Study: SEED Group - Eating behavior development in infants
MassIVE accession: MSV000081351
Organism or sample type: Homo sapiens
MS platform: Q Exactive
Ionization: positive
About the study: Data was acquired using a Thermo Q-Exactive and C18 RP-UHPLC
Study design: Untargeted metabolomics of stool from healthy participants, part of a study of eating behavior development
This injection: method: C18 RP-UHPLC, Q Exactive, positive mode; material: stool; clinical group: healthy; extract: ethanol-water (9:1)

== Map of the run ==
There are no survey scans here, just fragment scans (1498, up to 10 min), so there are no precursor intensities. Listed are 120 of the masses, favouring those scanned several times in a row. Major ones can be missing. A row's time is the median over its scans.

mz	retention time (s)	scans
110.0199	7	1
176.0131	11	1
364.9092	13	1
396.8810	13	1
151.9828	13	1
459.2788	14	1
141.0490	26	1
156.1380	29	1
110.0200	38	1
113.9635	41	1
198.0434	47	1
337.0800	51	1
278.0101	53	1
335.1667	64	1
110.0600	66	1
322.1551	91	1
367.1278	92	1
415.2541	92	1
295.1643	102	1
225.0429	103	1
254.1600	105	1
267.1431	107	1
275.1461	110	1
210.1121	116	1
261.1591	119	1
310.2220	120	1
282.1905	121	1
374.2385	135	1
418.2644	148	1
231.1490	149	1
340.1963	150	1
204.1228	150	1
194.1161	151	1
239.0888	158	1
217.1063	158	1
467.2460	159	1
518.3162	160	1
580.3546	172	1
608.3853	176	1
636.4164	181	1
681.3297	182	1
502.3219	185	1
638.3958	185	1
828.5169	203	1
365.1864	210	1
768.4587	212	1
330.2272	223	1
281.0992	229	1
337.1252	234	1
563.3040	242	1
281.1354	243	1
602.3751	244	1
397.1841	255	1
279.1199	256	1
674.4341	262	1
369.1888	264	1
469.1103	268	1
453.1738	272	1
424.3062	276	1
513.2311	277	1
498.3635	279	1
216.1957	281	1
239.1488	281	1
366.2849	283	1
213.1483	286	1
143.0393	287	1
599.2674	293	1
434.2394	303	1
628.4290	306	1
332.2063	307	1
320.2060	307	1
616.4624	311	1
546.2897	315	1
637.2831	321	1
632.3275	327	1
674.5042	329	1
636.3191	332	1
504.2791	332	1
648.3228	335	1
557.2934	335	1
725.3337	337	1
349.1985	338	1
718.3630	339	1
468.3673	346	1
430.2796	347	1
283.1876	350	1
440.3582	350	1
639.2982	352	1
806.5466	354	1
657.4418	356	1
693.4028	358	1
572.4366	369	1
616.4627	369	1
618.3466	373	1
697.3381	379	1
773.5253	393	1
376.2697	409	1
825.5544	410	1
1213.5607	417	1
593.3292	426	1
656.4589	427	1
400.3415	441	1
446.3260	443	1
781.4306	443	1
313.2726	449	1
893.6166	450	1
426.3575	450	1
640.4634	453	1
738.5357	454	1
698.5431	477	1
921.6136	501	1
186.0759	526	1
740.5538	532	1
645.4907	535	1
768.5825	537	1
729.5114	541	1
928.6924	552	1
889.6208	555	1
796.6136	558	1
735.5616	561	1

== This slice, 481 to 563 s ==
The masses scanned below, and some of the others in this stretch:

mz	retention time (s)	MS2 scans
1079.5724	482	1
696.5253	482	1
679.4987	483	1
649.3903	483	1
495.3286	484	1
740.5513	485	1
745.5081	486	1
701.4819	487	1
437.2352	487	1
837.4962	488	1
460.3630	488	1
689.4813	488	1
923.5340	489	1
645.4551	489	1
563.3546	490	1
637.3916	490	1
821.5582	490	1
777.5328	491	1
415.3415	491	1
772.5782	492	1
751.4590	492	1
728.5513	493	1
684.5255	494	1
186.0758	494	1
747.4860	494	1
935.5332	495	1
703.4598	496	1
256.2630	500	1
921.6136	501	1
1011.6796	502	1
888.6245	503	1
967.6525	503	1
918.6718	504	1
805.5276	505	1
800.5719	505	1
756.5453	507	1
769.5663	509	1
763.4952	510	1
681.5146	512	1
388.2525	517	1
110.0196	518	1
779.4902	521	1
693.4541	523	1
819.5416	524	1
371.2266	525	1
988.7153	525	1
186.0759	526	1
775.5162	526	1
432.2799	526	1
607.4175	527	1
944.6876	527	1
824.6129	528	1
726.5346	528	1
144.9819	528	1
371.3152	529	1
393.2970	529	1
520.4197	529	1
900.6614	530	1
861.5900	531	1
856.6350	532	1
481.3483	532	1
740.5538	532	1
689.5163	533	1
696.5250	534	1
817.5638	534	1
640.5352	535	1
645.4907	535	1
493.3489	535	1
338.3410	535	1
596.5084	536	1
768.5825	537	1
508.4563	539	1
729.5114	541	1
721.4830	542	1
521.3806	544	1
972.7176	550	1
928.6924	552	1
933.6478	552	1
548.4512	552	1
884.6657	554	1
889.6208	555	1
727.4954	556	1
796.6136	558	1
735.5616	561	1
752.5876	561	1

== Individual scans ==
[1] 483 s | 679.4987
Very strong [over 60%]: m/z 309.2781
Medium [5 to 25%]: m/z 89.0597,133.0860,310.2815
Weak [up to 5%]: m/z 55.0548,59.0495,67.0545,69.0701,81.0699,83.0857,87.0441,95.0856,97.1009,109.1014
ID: [M+H]+ of C36H70O11; a weak lead is CCCCCCCCC=CCCCCCCCC(=O)OCCOCCOCCOCCOCCOCCOCCOCCOCCO or something close to it. Class: Fatty Acyls.
Peaks: 309.2781: C20H37O2+; 95.0856: C7H11+; 89.0597: C4H9O2+; 83.0857: C6H11+; 81.0699: C6H9+; 69.0701: C5H9+

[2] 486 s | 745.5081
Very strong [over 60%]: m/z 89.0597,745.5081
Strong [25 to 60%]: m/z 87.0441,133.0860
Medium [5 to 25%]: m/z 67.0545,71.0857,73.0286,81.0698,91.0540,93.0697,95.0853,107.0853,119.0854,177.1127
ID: Likely formula C38H74O12 ([M+Na]+, ion C38H74NaO12+). Another ion of the same compound would help confirm this.
Peaks: 745.5081: precursor; 177.1127: C8H17O4+; 119.0854: C9H11+; 107.0853: C8H11+; 95.0853: C7H11+; 93.0697: C7H9+; 91.0540: C7H7+; 89.0597: C4H9O2+; 87.0441: C4H7O2+; 81.0698: C6H9+; 73.0286: C3H5O2+; 71.0857: C5H11+; 67.0545: C5H7+

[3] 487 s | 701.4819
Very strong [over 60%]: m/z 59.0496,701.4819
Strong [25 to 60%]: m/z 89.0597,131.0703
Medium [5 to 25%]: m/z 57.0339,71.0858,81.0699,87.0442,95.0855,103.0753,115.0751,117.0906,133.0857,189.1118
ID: Comes out with scan 1, and the two masses fit one molecule, C36H70O11, as [M+H]+ there and [M+Na]+ here. The ion is then C36H70NaO11+.
Peaks: 701.4819: precursor; 189.1118: C9H17O4+; 131.0703: C6H11O3+; 117.0906: C6H13O2+; 115.0751: C6H11O2+; 103.0753: C5H11O2+; 95.0855: C7H11+; 89.0597: C4H9O2+; 87.0442: C4H7O2+; 81.0699: C6H9+; 71.0858: C5H11+; 59.0496: C3H7O+; 57.0339: C3H5O+

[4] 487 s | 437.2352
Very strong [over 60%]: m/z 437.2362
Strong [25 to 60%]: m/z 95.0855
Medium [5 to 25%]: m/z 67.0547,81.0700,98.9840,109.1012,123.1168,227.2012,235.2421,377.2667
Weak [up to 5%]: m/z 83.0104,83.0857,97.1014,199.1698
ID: [M+Na]+ of C18H38O10, probably Nonaethylene glycol, OCCOCCOCCOCCOCCOCCOCCOCCOCCO. Another ion of the same compound would help confirm this.
Peaks: 437.2362: precursor; 227.2012: C14H27O2+; 199.1698: C12H23O2+; 123.1168: C9H15+; 109.1012: C8H13+; 97.1014: C7H13+; 95.0855: C7H11+; 83.0857: C6H11+; 83.0104: C2H4NaO2+; 81.0700: C6H9+; 67.0547: C5H7+

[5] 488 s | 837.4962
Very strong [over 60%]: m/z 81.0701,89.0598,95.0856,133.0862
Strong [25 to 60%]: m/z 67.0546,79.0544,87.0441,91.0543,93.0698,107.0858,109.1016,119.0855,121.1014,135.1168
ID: By mass alone: 135.1168 C10H15+, 121.1014 C9H13+, 119.0855 C9H11+, 109.1016 C8H13+, 107.0858 C8H11+, 95.0856 C7H11+, 93.0698 C7H9+, 91.0543 C7H7+, 89.0598 C4H9O2+, 87.0441 C4H7O2+, 81.0701 C6H9+, 79.0544 C6H7+, 67.0546 C5H7+. Commonly read as 91.0543 (benzyl or tropylium), 89.0598 (polyethylene glycol unit), though other structures fit.

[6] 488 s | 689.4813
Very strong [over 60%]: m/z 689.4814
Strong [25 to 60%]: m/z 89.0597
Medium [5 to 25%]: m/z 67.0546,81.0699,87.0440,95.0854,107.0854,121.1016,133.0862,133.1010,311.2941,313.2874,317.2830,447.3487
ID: Ranked ion formulas (unconfirmed): C37H69O11+, score 0.52. The first would be C37H68O11 as [M+H]+. Assuming C37H69O11+: fragments: 317.2830 C22H37O+, 313.2874 C23H37+, 311.2941 C20H39O2+, 121.1016 C9H13+, 107.0854 C8H11+, 95.0854 C7H11+, 87.0440 C4H7O2+, 81.0699 C6H9+, 67.0546 C5H7+.

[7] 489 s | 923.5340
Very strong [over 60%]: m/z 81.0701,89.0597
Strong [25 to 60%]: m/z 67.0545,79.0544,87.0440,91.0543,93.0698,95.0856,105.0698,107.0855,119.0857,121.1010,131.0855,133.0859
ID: By mass alone: 131.0855 C10H11+, 121.1010 C9H13+, 119.0857 C9H11+, 107.0855 C8H11+, 105.0698 C8H9+, 95.0856 C7H11+, 93.0698 C7H9+, 91.0543 C7H7+, 89.0597 C4H9O2+, 87.0440 C4H7O2+, 81.0701 C6H9+, 79.0544 C6H7+, 67.0545 C5H7+. Commonly read as 91.0543 (benzyl or tropylium), 89.0597 (polyethylene glycol unit), though other structures fit.

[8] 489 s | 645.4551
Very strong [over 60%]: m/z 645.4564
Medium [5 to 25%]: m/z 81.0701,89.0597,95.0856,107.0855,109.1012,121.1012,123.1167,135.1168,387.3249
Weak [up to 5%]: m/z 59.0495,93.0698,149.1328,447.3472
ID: Best ion formula, uncertain: C33H66NaO10+. Another ion of the same compound would help confirm this.
Peaks: 645.4564: precursor; 149.1328: C11H17+; 135.1168: C10H15+; 123.1167: C9H15+; 121.1012: C9H13+; 109.1012: C8H13+; 107.0855: C8H11+; 95.0856: C7H11+; 93.0698: C7H9+; 89.0597: C4H9O2+; 81.0701: C6H9+; 59.0495: C3H7O+

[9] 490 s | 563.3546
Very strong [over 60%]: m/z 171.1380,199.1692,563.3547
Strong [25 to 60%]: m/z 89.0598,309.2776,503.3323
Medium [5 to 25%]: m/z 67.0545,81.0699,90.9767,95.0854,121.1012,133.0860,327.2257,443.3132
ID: Likely formula C30H52O8 ([M+Na]+, ion C30H52NaO8+).
Peaks: 563.3547: precursor; 503.3323: C28H48NaO6+ loss of C2H4O2; 443.3132: C26H44NaO4+ loss of C4H8O4; 199.1692: C12H23O2+; 171.1380: C10H19O2+; 121.1012: C9H13+; 95.0854: C7H11+; 81.0699: C6H9+; 67.0545: C5H7+

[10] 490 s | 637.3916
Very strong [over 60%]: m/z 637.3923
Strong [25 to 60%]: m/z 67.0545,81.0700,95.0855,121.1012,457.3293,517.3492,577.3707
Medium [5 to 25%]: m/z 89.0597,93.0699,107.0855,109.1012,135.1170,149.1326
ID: Best ion formula, uncertain: C33H58NaO10+.
Peaks: 637.3923: precursor; 577.3707: C31H54NaO8+ loss of C2H4O2; 517.3492: C29H50NaO6+ loss of C4H8O4; 457.3293: C27H46NaO4+ loss of C6H12O6; 149.1326: C11H17+; 135.1170: C10H15+; 121.1012: C9H13+; 109.1012: C8H13+; 107.0855: C8H11+; 95.0855: C7H11+; 93.0699: C7H9+; 89.0597: C4H9O2+; 81.0700: C6H9+; 67.0545: C5H7+

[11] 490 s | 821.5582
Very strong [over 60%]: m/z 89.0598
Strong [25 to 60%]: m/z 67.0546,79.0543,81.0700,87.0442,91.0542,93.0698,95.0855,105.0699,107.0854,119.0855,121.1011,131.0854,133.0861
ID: Likely formula C41H82O14 ([M+Na]+, ion C41H82NaO14+). Another ion of the same compound would help confirm this.
Peaks: 131.0854: C10H11+; 121.1011: C9H13+; 119.0855: C9H11+; 107.0854: C8H11+; 105.0699: C8H9+; 95.0855: C7H11+; 93.0698: C7H9+; 91.0542: C7H7+; 89.0598: C4H9O2+; 87.0442: C4H7O2+; 81.0700: C6H9+; 79.0543: C6H7+; 67.0546: C5H7+

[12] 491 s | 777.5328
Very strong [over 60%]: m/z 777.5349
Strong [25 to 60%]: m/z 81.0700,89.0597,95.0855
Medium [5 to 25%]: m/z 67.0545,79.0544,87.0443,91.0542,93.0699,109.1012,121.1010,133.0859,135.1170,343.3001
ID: Likely formula C39H78O13 ([M+Na]+, ion C39H78NaO13+). Another ion of the same compound would help confirm this.
Peaks: 777.5349: precursor; 343.3001: C24H39O+; 135.1170: C10H15+; 121.1010: C9H13+; 109.1012: C8H13+; 95.0855: C7H11+; 93.0699: C7H9+; 91.0542: C7H7+; 89.0597: C4H9O2+; 87.0443: C4H7O2+; 81.0700: C6H9+; 79.0544: C6H7+; 67.0545: C5H7+

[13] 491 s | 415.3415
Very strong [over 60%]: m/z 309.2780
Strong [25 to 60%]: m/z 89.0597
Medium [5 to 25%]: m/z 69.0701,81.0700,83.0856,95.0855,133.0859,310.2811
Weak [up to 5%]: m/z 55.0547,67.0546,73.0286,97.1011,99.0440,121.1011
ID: [M+H]+ of C24H46O5; a weak lead is 2-[2-(2-hydroxyethoxy)ethoxy]ethyl (Z)-octadec-9-enoate, CCCCCCCCC=CCCCCCCCC(=O)OCCOCCOCCO or something close to it. Class: Fatty Acyls.
Peaks: 309.2780: C20H37O2+ loss of C4H10O3; 97.1011: C7H13+; 95.0855: C7H11+; 83.0856: C6H11+; 81.0700: C6H9+; 69.0701: C5H9+

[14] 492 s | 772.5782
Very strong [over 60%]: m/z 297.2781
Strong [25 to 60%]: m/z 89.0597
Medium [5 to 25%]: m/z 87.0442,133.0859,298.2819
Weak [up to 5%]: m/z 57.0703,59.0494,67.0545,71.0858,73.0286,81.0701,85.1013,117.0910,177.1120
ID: Elutes with scan 12, and together they fit one molecule, C39H78O13, as [M+Na]+ there and [M+NH4]+ here. The ion is then C39H82NO13+.
Candidates for C39H78O13 [M+NH4]+, with the chance of each: CCCCCCCCCCCCCCCCC(=O)OCCOCCOCCOCCOCCOCCOCCOCCOCCOCCOCCO (in silico): 19%; none of these: 81%
Peaks: 297.2781: C19H37O2+; 177.1120: C8H17O4+; 89.0597: C4H9O2+; 87.0442: C4H7O2+

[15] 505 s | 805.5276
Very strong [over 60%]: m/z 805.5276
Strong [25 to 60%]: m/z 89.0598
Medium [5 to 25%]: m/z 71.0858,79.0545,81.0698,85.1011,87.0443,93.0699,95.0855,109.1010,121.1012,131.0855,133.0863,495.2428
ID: Likely formula C40H78O14 ([M+Na]+, ion C40H78NaO14+).
Candidates for C40H78O14 [M+Na]+, with the chance of each: CCCCCCCCCCCCCCCCCC(=O)OCCOCCOCCOCCOCCOCCOCCOCCOCCOCCOCC(=O)O: 48%; none of these: 52%
Peaks: 805.5276: precursor; 131.0855: C10H11+; 121.1012: C9H13+; 109.1010: C8H13+; 95.0855: C7H11+; 93.0699: C7H9+; 89.0598: C4H9O2+; 87.0443: C4H7O2+; 85.1011: C6H13+; 81.0698: C6H9+; 79.0545: C6H7+; 71.0858: C5H11+

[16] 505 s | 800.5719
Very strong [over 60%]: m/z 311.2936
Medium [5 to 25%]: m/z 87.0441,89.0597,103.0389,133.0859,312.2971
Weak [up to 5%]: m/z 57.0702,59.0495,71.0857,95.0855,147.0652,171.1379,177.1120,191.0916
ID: Appears at about the same time as scan 15, and together they fit one molecule, C40H78O14, as [M+Na]+ there and [M+NH4]+ here. Likely CCCCCCCCCCCCCCCCCC(=O)OCCOCCOCCOCCOCCOCCOCCOCCOCCOCCOCC(=O)O or a close isomer (C40H78O14, [M+NH4]+). Class: Carboxylic acids and derivatives.
Peaks: 311.2936: C20H39O2+; 103.0389: C4H7O3+; 89.0597: C4H9O2+; 87.0441: C4H7O2+

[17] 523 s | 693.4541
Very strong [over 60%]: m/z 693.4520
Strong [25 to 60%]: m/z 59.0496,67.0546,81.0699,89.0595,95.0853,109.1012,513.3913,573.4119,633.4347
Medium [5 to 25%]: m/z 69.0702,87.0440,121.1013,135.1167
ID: Likely formula C37H66O10 ([M+Na]+, ion C37H66NaO10+).
Peaks: 693.4520: precursor; 633.4347: C35H62NaO8+ loss of C2H4O2; 573.4119: C33H58NaO6+ loss of C4H8O4; 513.3913: C31H54NaO4+ loss of C6H12O6; 135.1167: C10H15+; 121.1013: C9H13+; 109.1012: C8H13+; 95.0853: C7H11+; 87.0440: C4H7O2+; 81.0699: C6H9+; 69.0702: C5H9+; 67.0546: C5H7+; 59.0496: C3H7O+

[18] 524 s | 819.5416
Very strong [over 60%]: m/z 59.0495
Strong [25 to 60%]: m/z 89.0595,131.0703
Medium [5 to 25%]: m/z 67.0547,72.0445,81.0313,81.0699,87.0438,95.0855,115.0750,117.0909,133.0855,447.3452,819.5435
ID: By mass alone: 131.0703 C6H11O3+, 117.0909 C6H13O2+, 95.0855 C7H11+, 89.0595 C4H9O2+, 87.0438 C4H7O2+, 81.0699 C6H9+, 72.0445 C3H6NO+, 67.0547 C5H7+, 59.0495 C3H7O+. Commonly read as 89.0595 (polyethylene glycol unit), though other structures fit.

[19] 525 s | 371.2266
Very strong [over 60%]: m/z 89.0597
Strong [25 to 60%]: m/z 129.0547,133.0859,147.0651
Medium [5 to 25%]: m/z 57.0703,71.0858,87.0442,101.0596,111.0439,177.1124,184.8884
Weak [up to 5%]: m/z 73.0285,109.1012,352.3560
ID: [M+H]+ of C16H34O9, probably Octaethylene glycol, OCCOCCOCCOCCOCCOCCOCCOCCO.
Candidates for C16H34O9 [M+H]+, with the chance of each: Octaethylene glycol, OCCOCCOCCOCCOCCOCCOCCOCCO: 82%; none of these: 18%
Peaks: 177.1124: C8H17O4+ (*CCOCCOCCOCCO); 147.0651: C6H11O4+; 129.0547: C6H9O3+; 111.0439: C6H7O2+; 101.0596: C5H9O2+; 89.0597: C4H9O2+ (*CCOCCO); 87.0442: C4H7O2+; 71.0858: C5H11+; 57.0703: C4H9+

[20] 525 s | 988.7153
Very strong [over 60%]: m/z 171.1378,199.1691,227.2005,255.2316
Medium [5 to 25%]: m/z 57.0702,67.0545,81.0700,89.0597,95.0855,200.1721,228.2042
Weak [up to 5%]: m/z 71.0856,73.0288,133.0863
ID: Likely formula C50H98O17 ([M+NH4]+, ion C50H102NO17+).
Candidates for C50H98O17 [M+NH4]+, with the chance of each: CCCCCCCCCCCC(=O)OCCOCCOCCOCCOCCOCCOCCOCCOCCOCCOCCOCCOCCOCCOC(=O)CCCCCCCCC (in silico): 16%; none of these: 84%
Peaks: 255.2316: C16H31O2+; 227.2005: C14H27O2+; 199.1691: C12H23O2+; 171.1378: C10H19O2+; 95.0855: C7H11+; 89.0597: C4H9O2+; 81.0700: C6H9+; 73.0288: C3H5O2+; 71.0856: C5H11+; 67.0545: C5H7+; 57.0702: C4H9+

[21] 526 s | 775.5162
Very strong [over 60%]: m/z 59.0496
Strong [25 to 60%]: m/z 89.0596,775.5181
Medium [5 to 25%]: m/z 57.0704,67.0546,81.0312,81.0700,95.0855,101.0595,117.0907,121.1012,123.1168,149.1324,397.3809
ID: By mass alone: 149.1324 C11H17+, 123.1168 C9H15+, 121.1012 C9H13+, 95.0855 C7H11+, 89.0596 C4H9O2+, 81.0700 C6H9+, 67.0546 C5H7+, 59.0496 C3H7O+, 57.0704 C4H9+. Commonly read as 89.0596 (polyethylene glycol unit), though other structures fit.

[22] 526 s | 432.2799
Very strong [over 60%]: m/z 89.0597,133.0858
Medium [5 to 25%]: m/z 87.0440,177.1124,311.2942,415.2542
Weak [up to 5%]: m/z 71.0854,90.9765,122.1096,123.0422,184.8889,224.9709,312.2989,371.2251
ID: [M+NH4]+ of C18H38O10, probably Nonaethylene glycol, OCCOCCOCCOCCOCCOCCOCCOCCOCCO. Class: Organooxygen compounds.
Candidates for C18H38O10 [M+NH4]+, with the chance of each: Nonaethylene glycol, OCCOCCOCCOCCOCCOCCOCCOCCOCCO: 86%; none of these: 14%
Peaks: 415.2542: C18H39O10+ loss of NH3; 177.1124: C8H17O4+ (*CCOCCOCCOCCO); 89.0597: C4H9O2+ (*CCOCCO); 87.0440: C4H7O2+

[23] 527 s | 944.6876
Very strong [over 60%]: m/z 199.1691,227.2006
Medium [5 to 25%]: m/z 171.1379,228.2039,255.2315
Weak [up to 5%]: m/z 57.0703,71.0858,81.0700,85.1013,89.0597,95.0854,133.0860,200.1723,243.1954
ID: Likely formula C48H94O16 ([M+NH4]+, ion C48H98NO16+). Class: Glycerolipids.
Candidates for C48H94O16 [M+NH4]+, with the chance of each: CCCCCCCCCCCCCC(=O)OCCOCCOCCOCCOCCOCCOCCOCCOCCOCCOCCOCCOCCOC(=O)CCCCCCC (in silico): 11%; CCCCCCCCCCCC(=O)OCCOCCOCCOCCOCCOCCOCCOCCOCCOCCOCCOCCOCCOC(=O)CCCCCCCCC (in silico): 10%; none of these: 79%
Peaks: 255.2315: C16H31O2+; 227.2006: C14H27O2+; 199.1691: C12H23O2+; 171.1379: C10H19O2+; 89.0597: C4H9O2+; 57.0703: C4H9+

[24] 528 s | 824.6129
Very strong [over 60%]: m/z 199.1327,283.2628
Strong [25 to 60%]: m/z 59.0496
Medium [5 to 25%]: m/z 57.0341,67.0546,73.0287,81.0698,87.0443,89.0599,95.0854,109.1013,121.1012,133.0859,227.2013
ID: By mass alone: 121.1012 C9H13+, 109.1013 C8H13+, 95.0854 C7H11+, 89.0599 C4H9O2+, 87.0443 C4H7O2+, 81.0698 C6H9+, 73.0287 C3H5O2+, 67.0546 C5H7+, 59.0496 C3H7O+, 57.0341 C3H5O+. Commonly read as 89.0599 (polyethylene glycol unit), though other structures fit.

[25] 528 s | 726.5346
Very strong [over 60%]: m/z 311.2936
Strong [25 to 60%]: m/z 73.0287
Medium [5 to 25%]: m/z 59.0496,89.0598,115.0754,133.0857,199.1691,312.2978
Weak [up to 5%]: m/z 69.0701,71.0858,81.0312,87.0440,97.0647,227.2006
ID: [M+NH4]+ of C37H72O12; a weak lead is CCCCCCCCCCCCCCCCCC(=O)OCCOCCOCCOCCOCCOCCOCCOCCOCCC(=O)O or something close to it.
Peaks: 311.2936: C20H39O2+; 227.2006: C14H27O2+; 199.1691: C12H23O2+; 115.0754: C6H11O2+; 89.0598: C4H9O2+; 73.0287: C3H5O2+; 59.0496: C3H7O+

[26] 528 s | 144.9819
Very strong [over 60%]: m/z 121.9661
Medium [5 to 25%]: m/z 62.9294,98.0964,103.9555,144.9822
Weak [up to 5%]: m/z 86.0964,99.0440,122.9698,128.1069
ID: Reads as inorganic or metal-containing ion.

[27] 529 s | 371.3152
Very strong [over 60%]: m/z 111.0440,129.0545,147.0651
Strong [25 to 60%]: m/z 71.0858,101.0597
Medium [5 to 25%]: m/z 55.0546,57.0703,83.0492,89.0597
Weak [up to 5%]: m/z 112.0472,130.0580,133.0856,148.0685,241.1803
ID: Putatively Di(2-ethylhexyl) adipate (C22H42O4, [M+H]+): CCCCC(CC)COC(=O)CCCCC(=O)OCC(CC)CCCC.
Peaks: 241.1803: C14H25O3+ (*C(=O)CCCCC(=O)OCC(CC)CCCC); 147.0651: C6H11O4+; 129.0545: C6H9O3+; 111.0440: C6H7O2+; 101.0597: C5H9O2+; 83.0492: C5H7O+; 71.0858: C5H11+; 57.0703: C4H9+ (*CCCC); 55.0546: C4H7+

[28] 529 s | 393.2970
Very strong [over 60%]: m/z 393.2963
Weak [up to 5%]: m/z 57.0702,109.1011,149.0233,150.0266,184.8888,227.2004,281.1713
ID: Comes out with scan 27, and the two masses fit one molecule, C22H42O4, as [M+H]+ there and [M+Na]+ here. Tentatively Di(2-ethylhexyl) adipate, CCCCC(CC)COC(=O)CCCCC(=O)OCC(CC)CCCC (C22H42O4, [M+Na]+). Class: Fatty Acyls.
Candidates for C22H42O4 [M+Na]+, with the chance of each: Di(2-ethylhexyl) adipate, CCCCC(CC)COC(=O)CCCCC(=O)OCC(CC)CCCC: 65%; Dioctyl adipate, CCCCCCCCOC(=O)CCCCC(=O)OCCCCCCCC: 15%; bis(6-methylheptyl) hexanedioate, CC(C)CCCCCOC(=O)CCCCC(=O)OCCCCCC(C)C: 4%; none of these: 16%
Peaks: 393.2963: precursor; 281.1713: C14H26NaO4+ loss of C8H16; 227.2004: C14H27O2+ loss of C8H15NaO2; 109.1011: C8H13+; 57.0702: C4H9+

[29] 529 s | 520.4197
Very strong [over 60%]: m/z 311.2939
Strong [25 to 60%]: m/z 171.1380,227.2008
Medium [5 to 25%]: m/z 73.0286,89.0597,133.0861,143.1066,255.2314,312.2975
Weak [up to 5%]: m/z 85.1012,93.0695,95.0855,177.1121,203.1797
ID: [M+NH4]+ of C28H54O7; a weak lead is CCCCCCCCCCCC(=O)OCCOCCOCCOCCOC(=O)CCCCCCC or something close to it.
Candidates for C28H54O7 [M+NH4]+, with the chance of each: CCCCCCCCCCCC(=O)OCCOCCOCCOCCOC(=O)CCCCCCC: 35%; CCCCCCCCCCCC(=O)OCCOCCOCCOCCOC(=O)C(CC)CCCC: 24%; none of these: 41%
Peaks: 311.2939: C20H39O2+; 255.2314: C16H31O2+; 227.2008: C14H27O2+; 171.1380: C10H19O2+; 143.1066: C8H15O2+; 73.0286: C3H5O2+

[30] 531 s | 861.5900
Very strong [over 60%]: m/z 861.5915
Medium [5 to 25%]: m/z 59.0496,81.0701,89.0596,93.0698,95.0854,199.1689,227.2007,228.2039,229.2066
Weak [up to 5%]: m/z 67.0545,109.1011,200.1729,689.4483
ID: Likely formula C44H86O14 ([M+Na]+, ion C44H86NaO14+).
Candidates for C44H86O14 [M+Na]+, with the chance of each: CCCCCCCCCCCC(=O)OCCOCCOCCOCCOCCOCCOCCOCCOCCOCCOCCOC(=O)CCCCCCCCC: 38%; none of these: 62%
Peaks: 861.5915: precursor; 227.2007: C14H27O2+; 199.1689: C12H23O2+; 109.1011: C8H13+; 95.0854: C7H11+; 93.0698: C7H9+; 89.0596: C4H9O2+; 81.0701: C6H9+; 67.0545: C5H7+; 59.0496: C3H7O+

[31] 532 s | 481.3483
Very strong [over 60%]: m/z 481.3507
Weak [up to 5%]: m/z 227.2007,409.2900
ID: Likely formula C26H50O6 ([M+Na]+, ion C26H50NaO6+). Another ion of the same compound would help confirm this.
Peaks: 481.3507: precursor; 227.2007: C14H27O2+

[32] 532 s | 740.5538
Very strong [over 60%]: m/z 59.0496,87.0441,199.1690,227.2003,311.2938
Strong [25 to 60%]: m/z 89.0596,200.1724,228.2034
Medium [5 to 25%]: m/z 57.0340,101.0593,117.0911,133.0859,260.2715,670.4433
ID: By mass alone: 117.0911 C6H13O2+, 89.0596 C4H9O2+, 87.0441 C4H7O2+, 59.0496 C3H7O+, 57.0340 C3H5O+. Commonly read as 89.0596 (polyethylene glycol unit), though other structures fit. Ranked ion formulas (unconfirmed): C38H78NO12+, score 0.08.

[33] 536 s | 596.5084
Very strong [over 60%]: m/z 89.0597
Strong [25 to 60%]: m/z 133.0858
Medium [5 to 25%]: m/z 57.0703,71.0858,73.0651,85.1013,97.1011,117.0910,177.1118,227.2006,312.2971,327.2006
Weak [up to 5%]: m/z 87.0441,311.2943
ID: Likely formula C32H66O8 ([M+NH4]+, ion C32H70NO8+). Class: Organooxygen compounds.
Candidates for C32H66O8 [M+NH4]+, with the chance of each: CCCCCCCCCCCCCCCCCCOCCOCCOCCOCCOCCOCCOCCO: 51%; none of these: 49%
Peaks: 327.2006: C14H31O8+; 227.2006: C14H27O2+; 117.0910: C6H13O2+; 97.1011: C7H13+; 85.1013: C6H13+; 73.0651: C4H9O+; 71.0858: C5H11+; 57.0703: C4H9+

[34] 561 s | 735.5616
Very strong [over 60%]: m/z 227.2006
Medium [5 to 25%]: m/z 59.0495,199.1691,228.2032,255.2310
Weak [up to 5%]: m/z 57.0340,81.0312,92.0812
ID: The ion is C40H79O11+. Another ion of the same compound would help confirm this.
Peaks: 255.2310: C16H31O2+; 227.2006: C14H27O2+; 199.1691: C12H23O2+; 59.0495: C3H7O+

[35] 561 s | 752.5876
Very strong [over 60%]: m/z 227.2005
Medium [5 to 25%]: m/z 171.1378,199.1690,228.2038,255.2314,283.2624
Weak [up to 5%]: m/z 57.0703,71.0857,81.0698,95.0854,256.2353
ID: [M+NH4]+ of C40H78O11; a weak lead is CCCCCCCCCCCC(=O)OCCOCCOCCOCCOCCOCCOCCOCCOC(=O)CCCCCCCCCCC or something close to it. Class: Glycerolipids.
Peaks: 283.2624: C18H35O2+; 255.2314: C16H31O2+; 227.2005: C14H27O2+; 199.1690: C12H23O2+; 171.1378: C10H19O2+

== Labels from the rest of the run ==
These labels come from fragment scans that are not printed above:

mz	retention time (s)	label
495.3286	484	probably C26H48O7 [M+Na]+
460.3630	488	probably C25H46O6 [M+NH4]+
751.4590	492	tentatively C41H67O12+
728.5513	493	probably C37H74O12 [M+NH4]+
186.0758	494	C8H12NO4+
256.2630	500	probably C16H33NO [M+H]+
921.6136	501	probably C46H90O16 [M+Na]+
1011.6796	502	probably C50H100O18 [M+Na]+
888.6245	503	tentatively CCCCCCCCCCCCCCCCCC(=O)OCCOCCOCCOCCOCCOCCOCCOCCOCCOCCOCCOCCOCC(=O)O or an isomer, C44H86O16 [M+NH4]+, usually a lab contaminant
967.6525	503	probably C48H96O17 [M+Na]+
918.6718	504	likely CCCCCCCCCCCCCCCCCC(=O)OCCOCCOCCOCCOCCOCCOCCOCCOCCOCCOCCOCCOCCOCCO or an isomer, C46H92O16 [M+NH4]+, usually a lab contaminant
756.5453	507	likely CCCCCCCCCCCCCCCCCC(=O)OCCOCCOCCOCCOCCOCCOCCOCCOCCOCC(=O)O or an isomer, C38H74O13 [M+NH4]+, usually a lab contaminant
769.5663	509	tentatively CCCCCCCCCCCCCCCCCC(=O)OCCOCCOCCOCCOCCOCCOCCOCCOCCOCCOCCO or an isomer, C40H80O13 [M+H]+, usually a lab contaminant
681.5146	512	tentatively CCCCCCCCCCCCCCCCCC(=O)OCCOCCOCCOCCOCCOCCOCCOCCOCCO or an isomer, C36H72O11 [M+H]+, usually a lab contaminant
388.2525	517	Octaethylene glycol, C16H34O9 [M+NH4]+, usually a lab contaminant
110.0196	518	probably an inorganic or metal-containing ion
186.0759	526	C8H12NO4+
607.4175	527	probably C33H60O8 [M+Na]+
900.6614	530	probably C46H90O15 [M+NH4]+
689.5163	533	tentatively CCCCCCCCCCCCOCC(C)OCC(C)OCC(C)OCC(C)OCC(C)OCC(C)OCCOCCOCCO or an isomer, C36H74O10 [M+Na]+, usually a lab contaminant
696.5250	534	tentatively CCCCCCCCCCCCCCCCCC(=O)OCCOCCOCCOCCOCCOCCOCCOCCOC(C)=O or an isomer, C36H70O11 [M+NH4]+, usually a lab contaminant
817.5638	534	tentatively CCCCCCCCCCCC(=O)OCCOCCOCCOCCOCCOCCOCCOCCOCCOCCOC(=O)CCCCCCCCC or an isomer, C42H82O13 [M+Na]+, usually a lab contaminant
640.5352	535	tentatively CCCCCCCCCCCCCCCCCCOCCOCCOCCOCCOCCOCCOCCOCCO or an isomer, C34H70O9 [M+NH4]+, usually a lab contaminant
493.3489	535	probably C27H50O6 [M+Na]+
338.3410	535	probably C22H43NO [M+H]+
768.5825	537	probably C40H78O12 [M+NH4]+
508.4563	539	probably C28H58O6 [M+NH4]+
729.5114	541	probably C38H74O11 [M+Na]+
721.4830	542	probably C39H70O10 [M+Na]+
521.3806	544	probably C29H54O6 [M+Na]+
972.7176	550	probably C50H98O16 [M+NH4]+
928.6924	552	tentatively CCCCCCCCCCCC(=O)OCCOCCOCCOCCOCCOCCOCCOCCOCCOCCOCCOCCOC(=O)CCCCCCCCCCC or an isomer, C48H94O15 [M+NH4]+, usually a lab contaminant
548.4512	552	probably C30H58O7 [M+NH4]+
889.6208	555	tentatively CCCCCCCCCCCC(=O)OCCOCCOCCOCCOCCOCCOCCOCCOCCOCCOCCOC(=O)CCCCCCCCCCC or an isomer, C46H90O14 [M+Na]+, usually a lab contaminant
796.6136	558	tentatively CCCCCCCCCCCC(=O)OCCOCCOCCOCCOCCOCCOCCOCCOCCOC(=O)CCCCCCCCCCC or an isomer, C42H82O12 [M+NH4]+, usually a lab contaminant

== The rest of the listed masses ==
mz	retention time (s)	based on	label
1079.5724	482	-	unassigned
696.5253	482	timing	probably [M+NH4]+ of the molecule that gives 679.4987 (C36H70O11), usually a lab contaminant
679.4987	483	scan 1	tentatively CCCCCCCCC=CCCCCCCCC(=O)OCCOCCOCCOCCOCCOCCOCCOCCOCCO or an isomer, C36H70O11 [M+H]+, usually a lab contaminant
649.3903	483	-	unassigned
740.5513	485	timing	probably [M+NH4]+ of the molecule that gives 745.5081 (C38H74O12)
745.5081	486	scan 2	probably C38H74O12 [M+Na]+
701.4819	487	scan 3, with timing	probably [M+Na]+ of the molecule that gives 679.4987 (C36H70O11), usually a lab contaminant
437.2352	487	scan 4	likely Nonaethylene glycol, C18H38O10 [M+Na]+, usually a lab contaminant
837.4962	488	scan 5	unassigned
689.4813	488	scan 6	unassigned
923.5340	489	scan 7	unassigned
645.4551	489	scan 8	tentatively C33H66NaO10+
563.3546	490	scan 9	probably C30H52O8 [M+Na]+
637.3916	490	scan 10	tentatively C33H58NaO10+
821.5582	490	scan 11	probably C41H82O14 [M+Na]+
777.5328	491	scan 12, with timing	probably [M+Na]+ of the molecule that gives 772.5782 (C39H78O13)
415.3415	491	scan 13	tentatively 2-[2-(2-hydroxyethoxy)ethoxy]ethyl (Z)-octadec-9-enoate or an isomer, C24H46O5 [M+H]+, usually a lab contaminant
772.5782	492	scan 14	probably C39H78O13 [M+NH4]+
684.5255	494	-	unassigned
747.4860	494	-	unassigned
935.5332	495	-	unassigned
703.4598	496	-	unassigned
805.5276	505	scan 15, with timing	probably [M+Na]+ of the molecule that gives 800.5719 (C40H78O14), usually a lab contaminant
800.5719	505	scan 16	likely CCCCCCCCCCCCCCCCCC(=O)OCCOCCOCCOCCOCCOCCOCCOCCOCCOCCOCC(=O)O or an isomer, C40H78O14 [M+NH4]+, usually a lab contaminant
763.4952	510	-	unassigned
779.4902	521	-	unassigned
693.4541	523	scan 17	probably C37H66O10 [M+Na]+
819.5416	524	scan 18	unassigned
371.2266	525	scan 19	likely Octaethylene glycol, C16H34O9 [M+H]+, usually a lab contaminant
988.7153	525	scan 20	probably C50H98O17 [M+NH4]+
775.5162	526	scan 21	unassigned
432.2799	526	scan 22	likely Nonaethylene glycol, C18H38O10 [M+NH4]+, usually a lab contaminant
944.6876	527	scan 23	probably C48H94O16 [M+NH4]+
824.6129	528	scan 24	unassigned
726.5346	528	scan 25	tentatively CCCCCCCCCCCCCCCCCC(=O)OCCOCCOCCOCCOCCOCCOCCOCCOCCC(=O)O or an isomer, C37H72O12 [M+NH4]+, usually a lab contaminant
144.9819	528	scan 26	probably an inorganic or metal-containing ion
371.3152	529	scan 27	putatively Di(2-ethylhexyl) adipate, C22H42O4 [M+H]+, usually a lab contaminant
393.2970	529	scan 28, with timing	probably [M+Na]+ of the molecule that gives 371.3152 (putatively Di(2-ethylhexyl) adipate), usually a lab contaminant
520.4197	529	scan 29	tentatively CCCCCCCCCCCC(=O)OCCOCCOCCOCCOC(=O)CCCCCCC or an isomer, C28H54O7 [M+NH4]+, usually a lab contaminant
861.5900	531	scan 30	probably C44H86O14 [M+Na]+
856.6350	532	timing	probably [M+NH4]+ of the molecule that gives 861.5900 (C44H86O14)
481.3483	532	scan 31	probably C26H50O6 [M+Na]+
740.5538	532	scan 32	unassigned
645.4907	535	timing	probably [M+Na]+ of the molecule that gives 640.5352 (tentatively CCCCCCCCCCCCCCCCCCOCCOCCOCCOCCOCCOCCOCCOCCO or an isomer), usually a lab contaminant
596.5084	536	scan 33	probably C32H66O8 [M+NH4]+
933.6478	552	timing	probably [M+Na]+ of the molecule that gives 928.6924 (C48H94O15), usually a lab contaminant
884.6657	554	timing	probably [M+NH4]+ of the molecule that gives 889.6208 (C46H90O14), usually a lab contaminant
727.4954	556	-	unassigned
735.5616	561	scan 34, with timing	probably [M+H]+ of the molecule that gives 752.5876 (C40H78O11), usually a lab contaminant
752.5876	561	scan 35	tentatively CCCCCCCCCCCC(=O)OCCOCCOCCOCCOCCOCCOCCOCCOC(=O)CCCCCCCCCCC or an isomer, C40H78O11 [M+NH4]+, usually a lab contaminant

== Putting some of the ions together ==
- At 483 s, 3 masses probably come from one molecule, tentatively CCCCCCCCC=CCCCCCCCC(=O)OCCOCCOCCOCCOCCOCCOCCOCCOCCO or an isomer (C36H70O11), usually a lab contaminant: 679.4987 [M+H]+, 701.4819 [M+Na]+ and 696.5253 [M+NH4]+.
- At 486 s, 2 masses probably come from one molecule, C38H74O12: 745.5081 [M+Na]+ and 740.5513 [M+NH4]+.
- At 492 s, 2 masses probably come from one molecule, C39H78O13: 772.5782 [M+NH4]+ and 777.5328 [M+Na]+.
- At 505 s, 2 masses probably come from one molecule, likely CCCCCCCCCCCCCCCCCC(=O)OCCOCCOCCOCCOCCOCCOCCOCCOCCOCCOCC(=O)O or an isomer (C40H78O14), usually a lab contaminant: 800.5719 [M+NH4]+ and 805.5276 [M+Na]+.
- At 529 s, 2 masses probably come from one molecule, putatively Di(2-ethylhexyl) adipate (C22H42O4), usually a lab contaminant: 371.3152 [M+H]+ and 393.2970 [M+Na]+.
- At 531 s, 2 masses probably come from one molecule, C44H86O14: 861.5900 [M+Na]+ and 856.6350 [M+NH4]+.
- At 535 s, 2 masses probably come from one molecule, tentatively CCCCCCCCCCCCCCCCCCOCCOCCOCCOCCOCCOCCOCCOCCO or an isomer (C34H70O9), usually a lab contaminant: 640.5352 [M+NH4]+ and 645.4907 [M+Na]+.
- At 552 s, 2 masses probably come from one molecule, tentatively CCCCCCCCCCCC(=O)OCCOCCOCCOCCOCCOCCOCCOCCOCCOCCOCCOCCOC(=O)CCCCCCCCCCC or an isomer (C48H94O15), usually a lab contaminant: 928.6924 [M+NH4]+ and 933.6478 [M+Na]+.
- At 555 s, 2 masses probably come from one molecule, tentatively CCCCCCCCCCCC(=O)OCCOCCOCCOCCOCCOCCOCCOCCOCCOCCOCCOC(=O)CCCCCCCCCCC or an isomer (C46H90O14), usually a lab contaminant: 889.6208 [M+Na]+ and 884.6657 [M+NH4]+.
- At 561 s, 2 masses probably come from one molecule, tentatively CCCCCCCCCCCC(=O)OCCOCCOCCOCCOCCOCCOCCOCCOC(=O)CCCCCCCCCCC or an isomer (C40H78O11), usually a lab contaminant: 752.5876 [M+NH4]+ and 735.5616 [M+H]+.